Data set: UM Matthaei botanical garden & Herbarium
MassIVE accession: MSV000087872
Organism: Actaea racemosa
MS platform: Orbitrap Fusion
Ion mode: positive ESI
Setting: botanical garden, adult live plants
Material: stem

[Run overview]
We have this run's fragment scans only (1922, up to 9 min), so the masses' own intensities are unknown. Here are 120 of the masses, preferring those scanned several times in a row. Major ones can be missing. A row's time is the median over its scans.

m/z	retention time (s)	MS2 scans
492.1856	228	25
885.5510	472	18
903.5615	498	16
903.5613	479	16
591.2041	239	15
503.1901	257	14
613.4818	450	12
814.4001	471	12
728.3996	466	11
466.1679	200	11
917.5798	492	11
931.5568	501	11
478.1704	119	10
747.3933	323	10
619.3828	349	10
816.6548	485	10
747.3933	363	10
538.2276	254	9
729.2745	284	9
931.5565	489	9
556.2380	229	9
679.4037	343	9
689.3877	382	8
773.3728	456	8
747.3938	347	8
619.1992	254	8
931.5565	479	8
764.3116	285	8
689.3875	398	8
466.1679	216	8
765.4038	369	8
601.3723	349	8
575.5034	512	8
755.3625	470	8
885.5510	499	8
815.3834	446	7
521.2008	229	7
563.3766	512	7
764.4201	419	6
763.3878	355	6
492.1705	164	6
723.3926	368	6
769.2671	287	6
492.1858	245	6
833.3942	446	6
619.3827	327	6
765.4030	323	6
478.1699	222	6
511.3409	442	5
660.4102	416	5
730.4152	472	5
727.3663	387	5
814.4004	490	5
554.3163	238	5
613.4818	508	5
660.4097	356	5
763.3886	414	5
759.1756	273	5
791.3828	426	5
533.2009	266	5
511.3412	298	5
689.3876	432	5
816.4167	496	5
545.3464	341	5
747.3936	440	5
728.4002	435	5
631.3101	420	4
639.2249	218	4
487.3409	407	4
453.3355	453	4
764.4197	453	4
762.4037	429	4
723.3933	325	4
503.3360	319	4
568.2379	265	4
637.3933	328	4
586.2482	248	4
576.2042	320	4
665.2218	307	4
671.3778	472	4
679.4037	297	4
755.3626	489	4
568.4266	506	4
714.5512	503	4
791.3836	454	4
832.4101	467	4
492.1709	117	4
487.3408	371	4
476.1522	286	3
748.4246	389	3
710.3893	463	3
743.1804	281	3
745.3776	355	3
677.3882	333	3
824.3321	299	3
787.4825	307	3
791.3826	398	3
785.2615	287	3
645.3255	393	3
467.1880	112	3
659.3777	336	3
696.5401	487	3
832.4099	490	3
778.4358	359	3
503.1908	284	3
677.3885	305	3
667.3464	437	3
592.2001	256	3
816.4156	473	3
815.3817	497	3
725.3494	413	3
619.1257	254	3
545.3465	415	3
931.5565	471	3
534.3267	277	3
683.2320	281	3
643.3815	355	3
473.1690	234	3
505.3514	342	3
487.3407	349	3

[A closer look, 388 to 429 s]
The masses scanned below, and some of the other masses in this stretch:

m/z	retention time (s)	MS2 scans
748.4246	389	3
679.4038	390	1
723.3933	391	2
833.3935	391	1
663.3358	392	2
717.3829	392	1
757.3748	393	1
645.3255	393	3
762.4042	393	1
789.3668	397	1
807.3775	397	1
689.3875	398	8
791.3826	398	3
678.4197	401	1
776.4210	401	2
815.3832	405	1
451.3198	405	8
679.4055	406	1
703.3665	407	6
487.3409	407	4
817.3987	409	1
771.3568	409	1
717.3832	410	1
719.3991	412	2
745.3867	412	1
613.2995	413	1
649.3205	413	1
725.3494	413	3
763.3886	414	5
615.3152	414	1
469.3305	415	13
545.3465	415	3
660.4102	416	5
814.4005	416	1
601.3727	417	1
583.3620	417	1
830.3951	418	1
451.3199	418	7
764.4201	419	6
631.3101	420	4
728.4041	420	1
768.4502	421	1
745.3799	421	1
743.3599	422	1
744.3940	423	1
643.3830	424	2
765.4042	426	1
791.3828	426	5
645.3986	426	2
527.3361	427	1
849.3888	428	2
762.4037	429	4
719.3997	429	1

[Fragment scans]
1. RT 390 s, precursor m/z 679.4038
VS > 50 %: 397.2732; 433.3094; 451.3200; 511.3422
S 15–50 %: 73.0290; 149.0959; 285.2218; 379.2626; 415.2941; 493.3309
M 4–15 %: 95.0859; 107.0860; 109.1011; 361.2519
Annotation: The ion is C37H59O11+.
Peaks:
  73.0290 C3H5O2+
  95.0859 C7H11+
  107.0860 C8H11+
  109.1011 C8H13+
  149.0959 C10H13O+
  285.2218 C20H29O+
  361.2519 C26H33O+
  379.2626 C26H35O2+
  397.2732 C26H37O3+
  451.3200 C30H43O3+
  511.3422 C32H47O5+

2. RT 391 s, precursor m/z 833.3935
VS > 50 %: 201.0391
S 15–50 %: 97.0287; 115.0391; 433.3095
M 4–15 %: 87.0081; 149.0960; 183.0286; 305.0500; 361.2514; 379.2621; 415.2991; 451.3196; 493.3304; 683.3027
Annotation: Ion C43H61O16+, likely [M+H]+ of C43H60O16; structure open.
Peaks:
  87.0081 C3H3O3+
  97.0287 C5H5O2+
  115.0391 C5H7O3+
  149.0960 C10H13O+
  183.0286 C8H7O5+
  201.0391 C8H9O6+
  305.0500 C11H13O10+
  361.2514 C26H33O+
  379.2621 C26H35O2+
  415.2991 C30H39O+
  433.3095 C30H41O2+
  451.3196 C30H43O3+
  493.3304 C32H45O4+

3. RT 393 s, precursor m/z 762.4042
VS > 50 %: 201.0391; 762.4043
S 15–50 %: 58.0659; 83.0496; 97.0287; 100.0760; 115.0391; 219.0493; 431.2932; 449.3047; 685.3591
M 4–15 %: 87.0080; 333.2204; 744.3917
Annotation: Best ion formula, uncertain: C40H60NO13+.
Peaks:
  58.0659 C3H8N+
  83.0496 C5H7O+
  87.0080 C3H3O3+
  97.0287 C5H5O2+
  100.0760 C5H10NO+
  115.0391 C5H7O3+
  201.0391 C8H9O6+
  219.0493 C8H11O7+
  333.2204 C24H29O+
  431.2932 C30H39O2+
  449.3047 C30H41O3+
  685.3591 C38H53O11+ (C2H7NO2 lost)
  762.4043 C40H60NO13+ (precursor)

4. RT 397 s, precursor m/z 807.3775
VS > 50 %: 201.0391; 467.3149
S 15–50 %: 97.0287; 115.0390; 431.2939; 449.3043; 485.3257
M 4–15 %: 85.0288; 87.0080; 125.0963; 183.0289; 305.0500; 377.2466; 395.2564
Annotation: Fragments with one fitting formula: 115.0390 C5H7O3+, 97.0287 C5H5O2+, 87.0080 C3H3O3+, 85.0288 C4H5O2+.

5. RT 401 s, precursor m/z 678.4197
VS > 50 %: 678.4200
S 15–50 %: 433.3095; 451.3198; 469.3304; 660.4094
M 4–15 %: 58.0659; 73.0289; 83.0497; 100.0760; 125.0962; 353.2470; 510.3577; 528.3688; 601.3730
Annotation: Best ion formula, uncertain: C37H60NO10+.
Peaks:
  58.0659 C3H8N+
  73.0289 C3H5O2+
  83.0497 C5H7O+
  100.0760 C5H10NO+
  353.2470 C24H33O2+
  451.3198 C30H43O3+
  469.3304 C30H45O4+
  510.3577 C32H48NO4+
  528.3688 C32H50NO5+
  601.3730 C35H53O8+ (C2H7NO2 lost)
  660.4094 C37H58NO9+ (H2O lost)
  678.4200 C37H60NO10+ (precursor)

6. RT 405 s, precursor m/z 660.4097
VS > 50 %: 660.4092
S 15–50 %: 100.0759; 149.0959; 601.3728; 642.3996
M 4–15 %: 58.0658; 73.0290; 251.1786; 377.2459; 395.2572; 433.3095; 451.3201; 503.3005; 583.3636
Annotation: Best ion formula, uncertain: C37H58NO9+.
Peaks:
  58.0658 C3H8N+
  73.0290 C3H5O2+
  100.0759 C5H10NO+
  149.0959 C10H13O+
  251.1786 C19H23+
  377.2459 C26H33O2+
  395.2572 C26H35O3+
  433.3095 C30H41O2+
  451.3201 C30H43O3+
  503.3005 C29H43O7+
  583.3636 C35H51O7+ (C2H7NO2 lost)
  601.3728 C35H53O8+ (C2H5NO lost)
  642.3996 C37H56NO8+ (H2O lost)
  660.4092 C37H58NO9+ (precursor)

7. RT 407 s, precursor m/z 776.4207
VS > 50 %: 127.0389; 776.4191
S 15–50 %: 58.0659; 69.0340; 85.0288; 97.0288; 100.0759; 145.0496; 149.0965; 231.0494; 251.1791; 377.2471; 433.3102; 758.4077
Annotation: Best ion formula, uncertain: C41H62NO13+.
Peaks:
  58.0659 C3H8N+
  69.0340 C4H5O+
  85.0288 C4H5O2+
  97.0288 C5H5O2+
  100.0759 C5H10NO+
  127.0389 C6H7O3+
  145.0496 C6H9O4+
  149.0965 C10H13O+
  231.0494 C9H11O7+
  251.1791 C19H23+
  377.2471 C26H33O2+
  433.3102 C30H41O2+
  776.4191 C41H62NO13+ (precursor)

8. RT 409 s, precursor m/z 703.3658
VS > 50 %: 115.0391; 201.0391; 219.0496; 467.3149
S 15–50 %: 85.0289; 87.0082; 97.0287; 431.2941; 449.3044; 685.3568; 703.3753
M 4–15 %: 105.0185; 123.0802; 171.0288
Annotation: Neutral losses: H2O to 685.3568. Fragments with one fitting formula: 115.0391 C5H7O3+, 105.0185 C3H5O4+, 97.0287 C5H5O2+, 87.0082 C3H3O3+, 85.0289 C4H5O2+. Formula candidates: C38H55O12+ 0.43; C33H55N2O14+ 0.22; C36H56NaO12+ 0.14.

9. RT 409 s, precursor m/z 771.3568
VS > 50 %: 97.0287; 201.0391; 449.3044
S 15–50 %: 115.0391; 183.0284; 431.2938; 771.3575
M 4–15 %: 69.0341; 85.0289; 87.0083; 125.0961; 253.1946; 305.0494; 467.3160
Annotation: Fragments with one fitting formula: 115.0391 C5H7O3+, 97.0287 C5H5O2+, 87.0083 C3H3O3+, 85.0289 C4H5O2+, 69.0341 C4H5O+.

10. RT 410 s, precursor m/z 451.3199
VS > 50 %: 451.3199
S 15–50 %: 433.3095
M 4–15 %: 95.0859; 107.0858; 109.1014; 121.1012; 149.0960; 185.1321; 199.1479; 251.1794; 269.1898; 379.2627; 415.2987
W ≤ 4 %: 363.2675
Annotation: The ion is C30H43O3+.
Peaks:
  95.0859 C7H11+
  107.0858 C8H11+
  109.1014 C8H13+
  149.0960 C10H13O+
  185.1321 C14H17+
  199.1479 C15H19+
  251.1794 C19H23+
  269.1898 C19H25O+
  363.2675 C26H35O+ (C4H8O2 lost)
  379.2627 C26H35O2+ (C4H8O lost)
  415.2987 C30H39O+ (2 H2O lost)
  433.3095 C30H41O2+ (H2O lost)
  451.3199 C30H43O3+ (precursor)

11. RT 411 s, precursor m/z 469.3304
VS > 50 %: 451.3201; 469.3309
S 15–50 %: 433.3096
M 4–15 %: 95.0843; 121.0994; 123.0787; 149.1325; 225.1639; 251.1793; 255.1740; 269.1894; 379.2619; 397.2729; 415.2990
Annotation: The ion is C30H45O4+. Class: Steroids and steroid derivatives.
Peaks:
  149.1325 C11H17+
  225.1639 C17H21+
  251.1793 C19H23+
  255.1740 C18H23O+
  269.1894 C19H25O+
  379.2619 C26H35O2+ (C4H10O2 lost)
  397.2729 C26H37O3+ (C4H8O lost)
  415.2990 C30H39O+ (3 H2O lost)
  433.3096 C30H41O2+ (2 H2O lost)
  451.3201 C30H43O3+ (H2O lost)
  469.3309 C30H45O4+ (precursor)

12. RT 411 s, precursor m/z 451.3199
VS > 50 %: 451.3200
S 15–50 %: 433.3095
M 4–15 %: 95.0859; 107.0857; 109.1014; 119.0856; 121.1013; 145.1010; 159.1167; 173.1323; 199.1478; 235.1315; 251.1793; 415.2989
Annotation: The ion is C30H43O3+.
Peaks:
  95.0859 C7H11+
  107.0857 C8H11+
  109.1014 C8H13+
  119.0856 C9H11+
  145.1010 C11H13+
  159.1167 C12H15+
  173.1323 C13H17+
  199.1478 C15H19+
  251.1793 C19H23+
  415.2989 C30H39O+ (2 H2O lost)
  433.3095 C30H41O2+ (H2O lost)
  451.3200 C30H43O3+ (precursor)

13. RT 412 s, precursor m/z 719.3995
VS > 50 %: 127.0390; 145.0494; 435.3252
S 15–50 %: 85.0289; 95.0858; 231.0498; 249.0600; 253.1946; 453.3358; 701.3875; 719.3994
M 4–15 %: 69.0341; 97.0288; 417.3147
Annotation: The ion is C39H59O12+.
Peaks:
  69.0341 C4H5O+
  85.0289 C4H5O2+
  95.0858 C7H11+
  97.0288 C5H5O2+
  127.0390 C6H7O3+
  145.0494 C6H9O4+
  231.0498 C9H11O7+
  249.0600 C9H13O8+
  253.1946 C19H25+
  417.3147 C30H41O+
  435.3252 C30H43O2+
  453.3358 C30H45O3+
  701.3875 C39H57O11+ (H2O lost)
  719.3994 C39H59O12+ (precursor)

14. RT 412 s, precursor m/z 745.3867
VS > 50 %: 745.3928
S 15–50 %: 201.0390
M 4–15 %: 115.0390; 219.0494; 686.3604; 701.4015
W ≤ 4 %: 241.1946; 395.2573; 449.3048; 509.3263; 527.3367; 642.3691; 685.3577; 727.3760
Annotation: Formula C41H50F2N6O5 ([M+H]+), rings plus double bonds: 19. No structure assigned.
Peaks:
  115.0390 C5H7O3+
  219.0494 C12H7F2NO+•
  685.3577 C40H47F2N4O4+ (CH4N2O lost)
  686.3604 C38H47FN6O5+•
  701.4015 C40H51F2N6O3+ (CO2 lost)
  727.3760 C41H49F2N6O4+ (H2O lost)
  745.3928 C41H51F2N6O5+ (precursor)

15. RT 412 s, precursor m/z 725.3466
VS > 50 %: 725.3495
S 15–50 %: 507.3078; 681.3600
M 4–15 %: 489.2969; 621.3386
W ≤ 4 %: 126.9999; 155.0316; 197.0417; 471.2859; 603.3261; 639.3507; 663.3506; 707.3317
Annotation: Ion C38H54NaO12+, likely [M+Na]+ of C38H54O12; structure open. Class: Steroids and steroid derivatives.
Peaks:
  197.0417 C7H10NaO5+
  489.2969 C30H42NaO4+
  507.3078 C30H44NaO5+
  621.3386 C35H50NaO8+
  663.3506 C37H52NaO9+ (CH2O3 lost)
  681.3600 C37H54NaO10+ (CO2 lost)
  725.3495 C38H54NaO12+ (precursor)

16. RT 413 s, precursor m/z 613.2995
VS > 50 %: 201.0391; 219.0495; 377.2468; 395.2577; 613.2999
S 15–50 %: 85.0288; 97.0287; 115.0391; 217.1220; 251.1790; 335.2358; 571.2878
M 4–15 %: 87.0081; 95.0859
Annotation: Best ion formula, uncertain: C34H45O10+.
Peaks:
  85.0288 C4H5O2+
  87.0081 C3H3O3+
  95.0859 C7H11+
  97.0287 C5H5O2+
  115.0391 C5H7O3+
  201.0391 C8H9O6+
  217.1220 C14H17O2+
  219.0495 C8H11O7+
  251.1790 C19H23+
  335.2358 C24H31O+
  377.2468 C26H33O2+
  395.2577 C26H35O3+
  571.2878 C32H43O9+ (C2H2O lost)
  613.2999 C34H45O10+ (precursor)

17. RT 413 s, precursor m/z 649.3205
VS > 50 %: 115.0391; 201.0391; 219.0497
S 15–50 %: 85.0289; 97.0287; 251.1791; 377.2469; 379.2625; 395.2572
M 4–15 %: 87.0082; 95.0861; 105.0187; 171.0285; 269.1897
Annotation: Formula candidates: C34H49O12+ 0.74. Top candidate: [M+H]+ of C34H48O12. Under C34H49O12+: assigned product ions: 395.2572 C26H35O3+, 379.2625 C26H35O2+, 377.2469 C26H33O2+, 269.1897 C19H25O+, 251.1791 C19H23+, 219.0497 C8H11O7+, 201.0391 C8H9O6+, 171.0285 C7H7O5+, 115.0391 C5H7O3+, 105.0187 C3H5O4+, 97.0287 C5H5O2+, 95.0861 C7H11+, 87.0082 C3H3O3+, 85.0289 C4H5O2+.

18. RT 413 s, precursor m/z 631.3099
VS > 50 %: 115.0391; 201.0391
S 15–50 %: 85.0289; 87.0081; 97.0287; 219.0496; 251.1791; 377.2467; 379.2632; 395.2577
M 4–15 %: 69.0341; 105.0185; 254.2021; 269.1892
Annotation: Formula candidates: C34H47O11+ 0.80; C32H48NaO11+ 0.11. Top candidate: [M+H]+ of C34H46O11. Under C34H47O11+: assigned ions: 395.2577 C26H35O3+, 379.2632 C26H35O2+, 377.2467 C26H33O2+, 269.1892 C19H25O+, 251.1791 C19H23+, 219.0496 C8H11O7+, 201.0391 C8H9O6+, 115.0391 C5H7O3+, 105.0185 C3H5O4+, 97.0287 C5H5O2+, 87.0081 C3H3O3+, 85.0289 C4H5O2+, 69.0341 C4H5O+.

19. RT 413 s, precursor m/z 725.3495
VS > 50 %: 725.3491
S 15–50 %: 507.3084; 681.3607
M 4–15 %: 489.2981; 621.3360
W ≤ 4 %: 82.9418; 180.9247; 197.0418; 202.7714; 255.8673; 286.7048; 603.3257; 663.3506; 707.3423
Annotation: Ion C38H54NaO12+, likely [M+Na]+ of C38H54O12; structure open. Class: Steroids and steroid derivatives.
Peaks:
  197.0418 C7H10NaO5+
  663.3506 C37H52NaO9+ (CH2O3 lost)
  681.3607 C37H54NaO10+ (CO2 lost)
  707.3423 C38H52NaO11+ (H2O lost)
  725.3491 C38H54NaO12+ (precursor)

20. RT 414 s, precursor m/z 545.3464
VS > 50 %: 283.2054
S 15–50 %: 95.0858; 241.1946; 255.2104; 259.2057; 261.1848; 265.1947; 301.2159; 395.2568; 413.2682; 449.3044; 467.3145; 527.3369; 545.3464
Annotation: The ion is C32H49O7+.
Peaks:
  95.0858 C7H11+
  241.1946 C18H25+
  255.2104 C19H27+
  259.2057 C18H27O+
  261.1848 C17H25O2+
  265.1947 C20H25+
  283.2054 C20H27O+
  301.2159 C20H29O2+
  395.2568 C26H35O3+
  413.2682 C26H37O4+
  449.3044 C30H41O3+
  467.3145 C30H43O4+ (C2H6O3 lost)
  527.3369 C32H47O6+ (H2O lost)
  545.3464 C32H49O7+ (precursor)

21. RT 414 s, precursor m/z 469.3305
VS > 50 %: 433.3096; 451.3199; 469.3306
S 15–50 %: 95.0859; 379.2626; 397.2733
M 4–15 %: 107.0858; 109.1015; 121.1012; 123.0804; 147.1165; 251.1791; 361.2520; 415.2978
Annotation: The ion is C30H45O4+. Class: Steroids and steroid derivatives.
Peaks:
  95.0859 C7H11+
  107.0858 C8H11+
  109.1015 C8H13+
  123.0804 C8H11O+
  147.1165 C11H15+
  251.1791 C19H23+
  379.2626 C26H35O2+ (C4H10O2 lost)
  397.2733 C26H37O3+ (C4H8O lost)
  415.2978 C30H39O+ (3 H2O lost)
  433.3096 C30H41O2+ (2 H2O lost)
  451.3199 C30H43O3+ (H2O lost)
  469.3306 C30H45O4+ (precursor)

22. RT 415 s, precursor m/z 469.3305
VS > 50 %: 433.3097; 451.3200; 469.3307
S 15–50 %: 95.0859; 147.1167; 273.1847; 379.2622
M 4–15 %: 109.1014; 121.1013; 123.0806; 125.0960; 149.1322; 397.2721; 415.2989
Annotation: The ion is C30H45O4+. Class: Steroids and steroid derivatives.
Peaks:
  95.0859 C7H11+
  109.1014 C8H13+
  123.0806 C8H11O+
  147.1167 C11H15+
  149.1322 C11H17+
  273.1847 C18H25O2+
  379.2622 C26H35O2+ (C4H10O2 lost)
  397.2721 C26H37O3+ (C4H8O lost)
  415.2989 C30H39O+ (3 H2O lost)
  433.3097 C30H41O2+ (2 H2O lost)
  451.3200 C30H43O3+ (H2O lost)
  469.3307 C30H45O4+ (precursor)

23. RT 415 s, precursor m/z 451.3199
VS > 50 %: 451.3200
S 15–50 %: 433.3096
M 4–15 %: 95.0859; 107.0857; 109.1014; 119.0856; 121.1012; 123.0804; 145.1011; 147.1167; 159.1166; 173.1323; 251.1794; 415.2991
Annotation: The ion is C30H43O3+.
Peaks:
  95.0859 C7H11+
  107.0857 C8H11+
  109.1014 C8H13+
  119.0856 C9H11+
  123.0804 C8H11O+
  145.1011 C11H13+
  147.1167 C11H15+
  159.1166 C12H15+
  173.1323 C13H17+
  251.1794 C19H23+
  415.2991 C30H39O+ (2 H2O lost)
  433.3096 C30H41O2+ (H2O lost)
  451.3200 C30H43O3+ (precursor)

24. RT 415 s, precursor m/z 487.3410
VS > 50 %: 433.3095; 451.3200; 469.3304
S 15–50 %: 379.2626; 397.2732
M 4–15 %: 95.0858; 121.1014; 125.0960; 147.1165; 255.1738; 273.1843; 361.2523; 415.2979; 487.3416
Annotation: The ion is C30H47O5+. Class: Steroids and steroid derivatives.
Peaks:
  95.0858 C7H11+
  147.1165 C11H15+
  255.1738 C18H23O+
  273.1843 C18H25O2+
  397.2732 C26H37O3+ (C4H10O2 lost)
  415.2979 C30H39O+
  433.3095 C30H41O2+ (3 H2O lost)
  451.3200 C30H43O3+ (2 H2O lost)
  469.3304 C30H45O4+ (H2O lost)
  487.3416 C30H47O5+ (precursor)

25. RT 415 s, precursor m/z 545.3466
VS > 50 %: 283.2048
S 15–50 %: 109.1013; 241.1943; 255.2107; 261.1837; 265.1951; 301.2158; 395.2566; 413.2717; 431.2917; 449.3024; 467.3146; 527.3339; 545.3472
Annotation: The ion is C32H49O7+.
Peaks:
  109.1013 C8H13+
  241.1943 C18H25+
  255.2107 C19H27+
  265.1951 C20H25+
  283.2048 C20H27O+
  301.2158 C20H29O2+
  395.2566 C26H35O3+
  467.3146 C30H43O4+ (C2H6O3 lost)
  545.3472 C32H49O7+ (precursor)

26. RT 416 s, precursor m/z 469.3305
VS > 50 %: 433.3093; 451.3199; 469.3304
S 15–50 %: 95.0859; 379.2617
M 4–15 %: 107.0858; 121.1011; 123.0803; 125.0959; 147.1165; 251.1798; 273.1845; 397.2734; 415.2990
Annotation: The ion is C30H45O4+. Class: Steroids and steroid derivatives.
Peaks:
  95.0859 C7H11+
  107.0858 C8H11+
  123.0803 C8H11O+
  147.1165 C11H15+
  251.1798 C19H23+
  273.1845 C18H25O2+
  379.2617 C26H35O2+ (C4H10O2 lost)
  397.2734 C26H37O3+ (C4H8O lost)
  415.2990 C30H39O+ (3 H2O lost)
  433.3093 C30H41O2+ (2 H2O lost)
  451.3199 C30H43O3+ (H2O lost)
  469.3304 C30H45O4+ (precursor)

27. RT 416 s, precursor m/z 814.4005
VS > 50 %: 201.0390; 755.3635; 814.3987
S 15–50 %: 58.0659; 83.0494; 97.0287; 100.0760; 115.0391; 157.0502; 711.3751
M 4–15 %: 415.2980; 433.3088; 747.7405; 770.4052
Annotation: Fragments with one fitting formula: 115.0391 C5H7O3+, 100.0760 C5H10NO+, 97.0287 C5H5O2+, 83.0494 C5H7O+, 58.0659 C3H8N+.

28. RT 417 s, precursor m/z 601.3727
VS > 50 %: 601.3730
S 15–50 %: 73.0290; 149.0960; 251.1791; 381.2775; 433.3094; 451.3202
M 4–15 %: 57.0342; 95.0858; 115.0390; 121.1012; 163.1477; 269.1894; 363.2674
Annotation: The ion is C35H53O8+.
Peaks:
  57.0342 C3H5O+
  73.0290 C3H5O2+
  95.0858 C7H11+
  115.0390 C5H7O3+
  149.0960 C10H13O+
  163.1477 C12H19+
  251.1791 C19H23+
  269.1894 C19H25O+
  363.2674 C26H35O+
  381.2775 C26H37O2+
  433.3094 C30H41O2+
  451.3202 C30H43O3+
  601.3730 C35H53O8+ (precursor)

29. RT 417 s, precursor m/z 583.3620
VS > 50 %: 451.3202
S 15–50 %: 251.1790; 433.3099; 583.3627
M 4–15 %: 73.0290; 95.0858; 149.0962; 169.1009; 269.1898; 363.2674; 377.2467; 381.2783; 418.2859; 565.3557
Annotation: The ion is C35H51O7+.
Peaks:
  73.0290 C3H5O2+
  95.0858 C7H11+
  149.0962 C10H13O+
  169.1009 C13H13+
  251.1790 C19H23+
  269.1898 C19H25O+
  363.2674 C26H35O+
  377.2467 C26H33O2+
  381.2783 C26H37O2+
  418.2859 C29H38O2+•
  433.3099 C30H41O2+
  451.3202 C30H43O3+
  565.3557 C35H49O6+ (H2O lost)
  583.3627 C35H51O7+ (precursor)

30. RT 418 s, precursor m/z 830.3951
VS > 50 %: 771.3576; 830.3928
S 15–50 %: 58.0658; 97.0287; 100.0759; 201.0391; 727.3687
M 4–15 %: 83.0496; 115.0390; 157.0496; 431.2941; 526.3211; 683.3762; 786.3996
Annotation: Fragments with one fitting formula: 115.0390 C5H7O3+, 100.0759 C5H10NO+, 97.0287 C5H5O2+, 83.0496 C5H7O+, 58.0658 C3H8N+.

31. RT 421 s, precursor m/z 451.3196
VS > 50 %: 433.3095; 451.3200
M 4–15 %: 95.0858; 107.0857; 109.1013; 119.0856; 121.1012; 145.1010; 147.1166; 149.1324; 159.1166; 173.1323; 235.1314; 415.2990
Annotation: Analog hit: Maslinic acid | CC1(C)CCC2(C(=O)O)CCC3(C)C(=CCC4C5(C)CC(O)C(O)C(C)(C)C5CCC43C)C2C1 | [M+H-H2O]+ | delta -4.0313 | -H4. 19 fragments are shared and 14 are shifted. Ion formula C30H43O3+. Treat the relationship as a lead only.
Peaks:
  95.0858 C7H11+
  107.0857 C8H11+
  109.1013 C8H13+
  119.0856 C9H11+
  145.1010 C11H13+
  147.1166 C11H15+
  149.1324 C11H17+
  159.1166 C12H15+
  173.1323 C13H17+
  433.3095 C30H41O2+ (H2O lost)
  451.3200 C30H43O3+ (precursor)

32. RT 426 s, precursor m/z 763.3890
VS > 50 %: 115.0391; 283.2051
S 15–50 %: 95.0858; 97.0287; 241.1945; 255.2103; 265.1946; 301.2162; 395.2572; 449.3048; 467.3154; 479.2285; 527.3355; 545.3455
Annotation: Best ion formula, uncertain: C40H59O14+.
Peaks:
  95.0858 C7H11+
  97.0287 C5H5O2+
  115.0391 C5H7O3+
  241.1945 C18H25+
  255.2103 C19H27+
  265.1946 C20H25+
  283.2051 C20H27O+
  301.2162 C20H29O2+
  395.2572 C26H35O3+
  449.3048 C30H41O3+
  467.3154 C30H43O4+
  479.2285 C25H35O9+
  527.3355 C32H47O6+
  545.3455 C32H49O7+

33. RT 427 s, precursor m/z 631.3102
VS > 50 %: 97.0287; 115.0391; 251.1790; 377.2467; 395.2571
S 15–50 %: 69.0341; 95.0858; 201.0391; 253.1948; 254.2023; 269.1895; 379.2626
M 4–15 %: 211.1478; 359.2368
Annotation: Formula candidates: C34H47O11+ 0.55. Top candidate: [M+H]+ of C34H46O11. Under C34H47O11+: assigned ions: 395.2571 C26H35O3+, 379.2626 C26H35O2+, 377.2467 C26H33O2+, 359.2368 C26H31O+, 269.1895 C19H25O+, 253.1948 C19H25+, 251.1790 C19H23+, 211.1478 C16H19+, 201.0391 C8H9O6+, 115.0391 C5H7O3+, 97.0287 C5H5O2+, 95.0858 C7H11+, 69.0341 C4H5O+.

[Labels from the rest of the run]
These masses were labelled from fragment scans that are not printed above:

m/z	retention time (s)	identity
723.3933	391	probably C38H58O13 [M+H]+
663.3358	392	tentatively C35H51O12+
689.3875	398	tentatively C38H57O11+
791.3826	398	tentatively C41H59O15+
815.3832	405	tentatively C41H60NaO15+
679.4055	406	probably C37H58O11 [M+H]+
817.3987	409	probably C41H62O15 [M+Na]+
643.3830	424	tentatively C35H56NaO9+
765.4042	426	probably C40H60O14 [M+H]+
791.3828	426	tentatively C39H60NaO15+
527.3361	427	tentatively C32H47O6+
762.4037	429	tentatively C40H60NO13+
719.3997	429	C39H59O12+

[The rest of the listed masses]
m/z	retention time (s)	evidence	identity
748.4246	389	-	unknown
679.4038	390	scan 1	C37H59O11+
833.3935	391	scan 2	probably C43H60O16 [M+H]+
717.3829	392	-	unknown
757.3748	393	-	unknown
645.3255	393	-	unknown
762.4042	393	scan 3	tentatively C40H60NO13+
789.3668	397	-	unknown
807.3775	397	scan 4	unknown
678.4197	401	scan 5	tentatively C37H60NO10+
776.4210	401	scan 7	tentatively C41H62NO13+
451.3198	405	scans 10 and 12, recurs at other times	C30H43O3+ (perhaps background, or a peak's tail)
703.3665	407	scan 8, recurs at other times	unknown (perhaps background, or a peak's tail)
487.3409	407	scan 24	C30H47O5+
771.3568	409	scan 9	unknown
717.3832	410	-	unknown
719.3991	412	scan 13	C39H59O12+
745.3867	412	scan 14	probably C41H50F2N6O5 [M+H]+
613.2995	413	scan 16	tentatively C34H45O10+
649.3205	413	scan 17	unknown
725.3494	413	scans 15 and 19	probably C38H54O12 [M+Na]+
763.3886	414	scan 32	tentatively C40H59O14+
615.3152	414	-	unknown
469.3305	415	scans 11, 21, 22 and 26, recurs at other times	C30H45O4+ (perhaps background, or a peak's tail)
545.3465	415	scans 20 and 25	C32H49O7+
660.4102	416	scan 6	tentatively C37H58NO9+
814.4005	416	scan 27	unknown
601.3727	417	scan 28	C35H53O8+
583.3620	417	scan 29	C35H51O7+
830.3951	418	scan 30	unknown
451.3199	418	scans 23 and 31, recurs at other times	C30H43O3+ (perhaps background, or a peak's tail)
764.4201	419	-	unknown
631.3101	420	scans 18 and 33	unknown
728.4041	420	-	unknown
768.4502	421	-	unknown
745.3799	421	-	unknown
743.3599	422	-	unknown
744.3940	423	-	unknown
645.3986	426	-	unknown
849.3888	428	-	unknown